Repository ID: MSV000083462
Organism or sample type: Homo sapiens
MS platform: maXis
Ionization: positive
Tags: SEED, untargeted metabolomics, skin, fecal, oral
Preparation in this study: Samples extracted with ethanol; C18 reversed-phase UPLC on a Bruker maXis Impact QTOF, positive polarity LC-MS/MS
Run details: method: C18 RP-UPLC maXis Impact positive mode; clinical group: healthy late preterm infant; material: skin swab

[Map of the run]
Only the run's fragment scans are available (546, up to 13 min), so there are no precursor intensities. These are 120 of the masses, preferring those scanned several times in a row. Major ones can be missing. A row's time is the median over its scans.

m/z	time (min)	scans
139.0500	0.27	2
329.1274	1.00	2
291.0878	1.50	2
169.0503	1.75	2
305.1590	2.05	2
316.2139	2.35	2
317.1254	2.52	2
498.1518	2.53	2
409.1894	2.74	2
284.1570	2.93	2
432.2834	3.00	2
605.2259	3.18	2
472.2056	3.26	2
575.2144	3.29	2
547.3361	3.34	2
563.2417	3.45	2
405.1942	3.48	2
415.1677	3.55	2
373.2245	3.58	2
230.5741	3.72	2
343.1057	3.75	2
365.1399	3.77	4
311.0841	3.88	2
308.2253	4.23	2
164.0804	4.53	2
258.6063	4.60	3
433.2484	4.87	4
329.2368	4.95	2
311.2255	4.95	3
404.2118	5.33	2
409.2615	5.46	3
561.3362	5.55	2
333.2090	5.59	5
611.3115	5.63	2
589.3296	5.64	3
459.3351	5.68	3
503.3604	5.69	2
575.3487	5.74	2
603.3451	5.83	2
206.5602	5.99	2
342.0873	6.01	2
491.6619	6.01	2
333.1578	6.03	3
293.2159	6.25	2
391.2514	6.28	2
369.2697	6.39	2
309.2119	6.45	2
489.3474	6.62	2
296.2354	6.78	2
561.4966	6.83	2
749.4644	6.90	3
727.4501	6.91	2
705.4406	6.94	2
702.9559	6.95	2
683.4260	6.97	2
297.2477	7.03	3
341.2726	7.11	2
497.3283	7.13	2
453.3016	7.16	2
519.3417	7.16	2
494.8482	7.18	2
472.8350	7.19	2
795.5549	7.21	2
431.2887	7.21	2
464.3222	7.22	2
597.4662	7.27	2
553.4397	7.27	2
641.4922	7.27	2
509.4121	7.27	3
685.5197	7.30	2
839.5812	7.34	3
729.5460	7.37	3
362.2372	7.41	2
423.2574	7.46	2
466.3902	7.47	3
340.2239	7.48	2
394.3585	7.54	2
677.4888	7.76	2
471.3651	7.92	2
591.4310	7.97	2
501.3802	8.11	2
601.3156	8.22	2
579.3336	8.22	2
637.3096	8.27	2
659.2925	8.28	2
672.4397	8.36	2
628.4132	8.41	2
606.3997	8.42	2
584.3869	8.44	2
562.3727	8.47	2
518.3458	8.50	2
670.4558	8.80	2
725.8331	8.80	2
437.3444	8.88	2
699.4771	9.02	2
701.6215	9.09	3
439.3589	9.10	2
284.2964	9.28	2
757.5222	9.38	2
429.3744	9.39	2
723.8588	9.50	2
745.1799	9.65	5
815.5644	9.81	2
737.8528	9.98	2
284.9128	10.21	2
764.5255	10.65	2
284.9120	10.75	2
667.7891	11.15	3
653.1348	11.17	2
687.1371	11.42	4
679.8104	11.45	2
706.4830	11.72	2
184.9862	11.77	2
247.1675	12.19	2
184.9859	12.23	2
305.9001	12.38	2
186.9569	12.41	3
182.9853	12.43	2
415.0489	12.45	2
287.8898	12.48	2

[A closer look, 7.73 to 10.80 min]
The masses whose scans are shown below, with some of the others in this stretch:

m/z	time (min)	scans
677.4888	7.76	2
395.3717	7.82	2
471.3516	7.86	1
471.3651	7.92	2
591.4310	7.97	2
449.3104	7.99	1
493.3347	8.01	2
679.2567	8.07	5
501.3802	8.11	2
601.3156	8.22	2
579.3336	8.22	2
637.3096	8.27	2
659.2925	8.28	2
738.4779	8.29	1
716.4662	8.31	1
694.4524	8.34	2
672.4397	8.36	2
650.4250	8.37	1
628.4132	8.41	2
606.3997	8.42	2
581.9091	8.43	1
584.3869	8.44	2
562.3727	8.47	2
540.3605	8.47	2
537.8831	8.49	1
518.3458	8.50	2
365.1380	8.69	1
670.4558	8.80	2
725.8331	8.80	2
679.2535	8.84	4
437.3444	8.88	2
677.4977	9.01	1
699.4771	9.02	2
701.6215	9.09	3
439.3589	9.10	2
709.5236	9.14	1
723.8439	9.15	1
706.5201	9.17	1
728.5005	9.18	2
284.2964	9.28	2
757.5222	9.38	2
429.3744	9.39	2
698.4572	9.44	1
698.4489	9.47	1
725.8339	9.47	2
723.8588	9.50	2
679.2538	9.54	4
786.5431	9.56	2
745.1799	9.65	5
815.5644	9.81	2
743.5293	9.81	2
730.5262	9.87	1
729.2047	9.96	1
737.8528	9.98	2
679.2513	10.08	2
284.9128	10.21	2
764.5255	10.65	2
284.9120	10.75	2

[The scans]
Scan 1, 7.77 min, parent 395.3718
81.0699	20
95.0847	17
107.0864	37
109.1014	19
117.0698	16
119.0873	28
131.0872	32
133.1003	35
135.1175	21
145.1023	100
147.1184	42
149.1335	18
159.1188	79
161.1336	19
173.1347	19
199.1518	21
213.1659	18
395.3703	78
Likely formula C29H50O2 ([M+H-2H2O]+, ion C29H47+). Estimated probability 0.89. Likely class: Steroids and steroid derivatives.
Peaks:
81.0699 C6H9+
95.0847 C7H11+
107.0864 C8H11+
109.1014 C8H13+
117.0698 C9H9+
119.0873 C9H11+
131.0872 C10H11+
133.1003 C10H13+
135.1175 C10H15+
145.1023 C11H13+
147.1184 C11H15+
149.1335 C11H17+
159.1188 C12H15+
161.1336 C12H17+
173.1347 C13H17+
213.1659 C16H21+
395.3703 C29H47+ (precursor)

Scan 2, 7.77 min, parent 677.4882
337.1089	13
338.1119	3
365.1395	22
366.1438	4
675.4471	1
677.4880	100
Ion formula probably C34H70NaO11+. Another ion of the same compound would help confirm this.

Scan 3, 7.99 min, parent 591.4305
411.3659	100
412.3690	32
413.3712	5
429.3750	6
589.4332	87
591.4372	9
Composition C35H59O7+; not identified further. This scan alone may not settle the call.

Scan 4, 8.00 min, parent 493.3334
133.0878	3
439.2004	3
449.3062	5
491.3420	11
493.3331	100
Ion formula probably C30H46NaO4+. Another ion of the same compound would help confirm this.

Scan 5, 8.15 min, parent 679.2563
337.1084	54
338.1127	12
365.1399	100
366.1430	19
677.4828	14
Tentative formulas, best first: C33H43O15+, score 0.21; C31H44NaO15+, score 0.09. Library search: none.

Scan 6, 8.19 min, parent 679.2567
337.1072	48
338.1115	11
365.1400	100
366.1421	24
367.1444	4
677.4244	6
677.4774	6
Tentative formulas, best first: C31H44NaO15+, score 0.08. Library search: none.

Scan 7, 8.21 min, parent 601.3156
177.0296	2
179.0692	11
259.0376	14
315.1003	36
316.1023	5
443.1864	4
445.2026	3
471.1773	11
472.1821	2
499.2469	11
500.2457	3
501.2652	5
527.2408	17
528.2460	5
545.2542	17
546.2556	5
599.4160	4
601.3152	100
Likely formula C28H51O10P ([M+Na]+, ion C28H51NaO10P+). This scan alone may not settle the call. Estimated probability 0.75.
Peaks:
471.1773 C20H33NaO9P+
527.2408 C24H41NaO9P+ loss of C4H10O
545.2542 C24H43NaO10P+ loss of C4H8
601.3152 C28H51NaO10P+ (precursor)

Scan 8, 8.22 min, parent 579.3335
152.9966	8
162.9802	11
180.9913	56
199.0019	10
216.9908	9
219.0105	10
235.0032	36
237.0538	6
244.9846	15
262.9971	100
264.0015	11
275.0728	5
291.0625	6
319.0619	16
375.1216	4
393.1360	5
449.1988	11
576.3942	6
Elutes with scan 7, and the two masses fit one molecule, C28H51O10P, as [M+Na]+ there and [M+H]+ here. That would make the ion C28H52O10P+.

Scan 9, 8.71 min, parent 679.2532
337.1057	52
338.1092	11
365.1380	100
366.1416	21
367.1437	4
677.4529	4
Tentative formulas, best first: C40H39O10+, score 0.15. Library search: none.

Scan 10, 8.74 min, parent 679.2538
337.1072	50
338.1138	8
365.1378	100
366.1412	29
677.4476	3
Tentative formulas, best first: C40H39O10+, score 0.17. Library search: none.

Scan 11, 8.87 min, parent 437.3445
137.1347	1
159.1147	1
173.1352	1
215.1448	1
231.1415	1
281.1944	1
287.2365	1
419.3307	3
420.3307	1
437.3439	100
Ion formula probably C30H45O2+.

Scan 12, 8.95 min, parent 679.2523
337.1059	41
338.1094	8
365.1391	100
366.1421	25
Tentative formulas, best first: C40H39O10+, score 0.38. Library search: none.

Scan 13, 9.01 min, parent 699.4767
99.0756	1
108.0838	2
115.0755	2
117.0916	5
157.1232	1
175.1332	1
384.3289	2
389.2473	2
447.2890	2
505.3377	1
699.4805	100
Ion formula probably C38H69NO8P+. The selected precursor is its M+1 isotope peak. Estimated probability 0.52.

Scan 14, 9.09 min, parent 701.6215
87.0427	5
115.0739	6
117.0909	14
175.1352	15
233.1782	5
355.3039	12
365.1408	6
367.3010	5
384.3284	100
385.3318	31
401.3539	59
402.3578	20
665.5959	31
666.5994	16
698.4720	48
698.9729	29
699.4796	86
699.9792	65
Neutral losses: 2 H2O to 665.5959. Small ions: 87.0427 C4H7O2+. Formula: undetermined. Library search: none.

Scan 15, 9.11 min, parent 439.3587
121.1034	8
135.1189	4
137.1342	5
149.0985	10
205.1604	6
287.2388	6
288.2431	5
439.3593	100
Ion formula probably C30H47O2+. Estimated probability 0.51.
Peaks:
135.1189 C10H15+
137.1342 C10H17+
205.1604 C14H21O+
287.2388 C20H31O+
439.3593 C30H47O2+ (precursor)
Candidates for C30H46O2 [M+H]+, with the chance of each:
12% CC(C)C1=C2C3CCC4C56CCC(OC5)C(C)(C)C6CCC4(C)C3(C)CCC2(C)CC1=O
88% not listed

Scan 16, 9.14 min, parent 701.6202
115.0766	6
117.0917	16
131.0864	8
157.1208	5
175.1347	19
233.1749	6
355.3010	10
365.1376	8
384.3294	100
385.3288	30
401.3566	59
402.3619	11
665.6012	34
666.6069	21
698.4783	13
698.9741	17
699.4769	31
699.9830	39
Ion formula probably C44H81N2O4+. Estimated probability 0.64.
Peaks:
115.0766 C6H11O2+
117.0917 C6H13O2+
131.0864 C10H11+
157.1208 C9H17O2+
175.1347 C9H19O3+
233.1749 C12H25O4+
355.3010 C25H39O+
384.3294 C26H42NO+
385.3288 C23H45O4+
401.3566 C26H45N2O+
665.6012 C44H77N2O2+ loss of 2 H2O

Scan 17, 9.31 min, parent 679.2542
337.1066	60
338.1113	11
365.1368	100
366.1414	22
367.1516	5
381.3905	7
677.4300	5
Tentative formulas, best first: C40H39O10+, score 0.15; C38H40NaO10+, score 0.10. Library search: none.

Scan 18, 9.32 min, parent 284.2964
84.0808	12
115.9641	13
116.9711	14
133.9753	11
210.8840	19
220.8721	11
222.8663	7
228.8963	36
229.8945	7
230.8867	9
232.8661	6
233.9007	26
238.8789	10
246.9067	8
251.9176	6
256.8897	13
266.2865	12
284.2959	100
Likely inorganic or metal-containing ion. Estimated probability 0.80.

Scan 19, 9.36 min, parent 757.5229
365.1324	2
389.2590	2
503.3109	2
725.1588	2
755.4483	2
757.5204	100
Ion formula probably C43H75NaO7P+. Another ion of the same compound would help confirm this.

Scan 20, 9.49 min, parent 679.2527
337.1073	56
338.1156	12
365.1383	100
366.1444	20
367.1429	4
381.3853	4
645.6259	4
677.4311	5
Tentative formulas, best first: C40H39O10+, score 0.17; C38H40NaO10+, score 0.13. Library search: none.

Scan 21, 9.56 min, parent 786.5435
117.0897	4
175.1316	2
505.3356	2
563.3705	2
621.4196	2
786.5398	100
Ion formula probably C44H78NNaO7P+. Another ion of the same compound would help confirm this.

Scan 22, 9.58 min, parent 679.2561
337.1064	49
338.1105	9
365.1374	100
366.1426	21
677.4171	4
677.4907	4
Tentative formulas, best first: C33H43O15+, score 0.13. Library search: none.

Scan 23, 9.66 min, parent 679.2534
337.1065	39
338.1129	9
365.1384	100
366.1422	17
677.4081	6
Tentative formulas, best first: C40H39O10+, score 0.14. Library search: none.

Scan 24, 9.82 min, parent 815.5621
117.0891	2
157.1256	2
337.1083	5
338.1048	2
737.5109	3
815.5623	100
Ion formula probably C46H81NaO8P+. Another ion of the same compound would help confirm this.

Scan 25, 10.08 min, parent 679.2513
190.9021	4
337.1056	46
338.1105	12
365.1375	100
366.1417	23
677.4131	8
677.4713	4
Tentative formulas, best first: C40H39O10+, score 0.22; C38H40NaO10+, score 0.11. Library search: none.

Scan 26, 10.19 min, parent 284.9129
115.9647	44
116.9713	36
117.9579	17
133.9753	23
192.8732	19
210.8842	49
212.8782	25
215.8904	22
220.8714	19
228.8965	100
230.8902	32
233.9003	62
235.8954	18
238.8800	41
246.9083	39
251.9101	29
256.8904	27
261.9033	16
Likely inorganic or metal-containing ion. Estimated probability 0.80.

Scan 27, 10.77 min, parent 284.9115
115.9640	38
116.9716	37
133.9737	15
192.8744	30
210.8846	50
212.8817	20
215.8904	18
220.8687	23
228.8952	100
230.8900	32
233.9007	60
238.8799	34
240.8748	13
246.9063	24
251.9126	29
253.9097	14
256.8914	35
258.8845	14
Likely inorganic or metal-containing ion. Estimated probability 0.80.

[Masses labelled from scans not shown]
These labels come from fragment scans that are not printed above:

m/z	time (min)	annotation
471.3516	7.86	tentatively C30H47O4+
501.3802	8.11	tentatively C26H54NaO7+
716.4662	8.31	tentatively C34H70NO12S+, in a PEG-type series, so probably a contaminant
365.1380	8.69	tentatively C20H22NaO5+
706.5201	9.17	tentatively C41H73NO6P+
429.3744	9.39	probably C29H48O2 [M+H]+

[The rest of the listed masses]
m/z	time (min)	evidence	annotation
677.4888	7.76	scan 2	tentatively C34H70NaO11+
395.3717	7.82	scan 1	probably C29H50O2 [M+H-2H2O]+
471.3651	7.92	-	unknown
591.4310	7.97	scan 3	probably C35H59O7+
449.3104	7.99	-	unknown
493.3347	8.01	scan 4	tentatively C30H46NaO4+
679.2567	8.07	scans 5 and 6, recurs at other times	unknown (perhaps background, or a peak's tail)
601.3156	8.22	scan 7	probably C28H51O10P [M+Na]+
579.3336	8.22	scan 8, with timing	probably [M+H]+ of the molecule that gives 601.3156 (C28H51O10P)
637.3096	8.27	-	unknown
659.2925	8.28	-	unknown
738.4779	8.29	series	likely a PEG-type polymer or detergent, one of a series with steps of C2H4O
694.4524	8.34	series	likely a PEG-type polymer or detergent, one of a series with steps of C2H4O
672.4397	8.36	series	likely a PEG-type polymer or detergent, one of a series with steps of C2H4O
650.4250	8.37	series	likely a PEG-type polymer or detergent, one of a series with steps of C2H4O
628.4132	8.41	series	likely a PEG-type polymer or detergent, one of a series with steps of C2H4O
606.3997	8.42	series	likely a PEG-type polymer or detergent, one of a series with steps of C2H4O
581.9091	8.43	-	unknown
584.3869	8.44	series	likely a PEG-type polymer or detergent, one of a series with steps of C2H4O
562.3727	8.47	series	likely a PEG-type polymer or detergent, one of a series with steps of C2H4O
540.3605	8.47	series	likely a PEG-type polymer or detergent, one of a series with steps of C2H4O
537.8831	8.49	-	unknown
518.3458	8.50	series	likely a PEG-type polymer or detergent, one of a series with steps of C2H4O
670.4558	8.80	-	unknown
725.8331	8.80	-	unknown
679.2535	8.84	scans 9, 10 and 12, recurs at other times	unknown (perhaps background, or a peak's tail)
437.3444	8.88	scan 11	tentatively C30H45O2+
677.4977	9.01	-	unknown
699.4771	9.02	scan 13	perhaps an isotope peak of C38H69NO8P+
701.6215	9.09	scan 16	tentatively C44H81N2O4+
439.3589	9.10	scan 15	tentatively C30H47O2+
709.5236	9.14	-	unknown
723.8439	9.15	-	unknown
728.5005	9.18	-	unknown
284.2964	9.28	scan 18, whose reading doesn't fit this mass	unknown
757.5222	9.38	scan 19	tentatively C43H75NaO7P+
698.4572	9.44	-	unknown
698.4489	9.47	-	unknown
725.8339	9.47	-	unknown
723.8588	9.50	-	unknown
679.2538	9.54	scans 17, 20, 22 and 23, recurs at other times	unknown (perhaps background, or a peak's tail)
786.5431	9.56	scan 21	tentatively C44H78NNaO7P+
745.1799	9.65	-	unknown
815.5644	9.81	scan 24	tentatively C46H81NaO8P+
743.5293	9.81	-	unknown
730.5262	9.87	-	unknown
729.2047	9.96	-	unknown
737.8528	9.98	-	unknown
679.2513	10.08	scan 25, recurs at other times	unknown (perhaps background, or a peak's tail)
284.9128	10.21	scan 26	probably an inorganic or metal-containing ion
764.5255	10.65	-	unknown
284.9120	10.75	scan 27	probably an inorganic or metal-containing ion

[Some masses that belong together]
- At 8.22 min, 2 masses probably come from one molecule, C28H51O10P: 601.3156 [M+Na]+ and 579.3336 [M+H]+.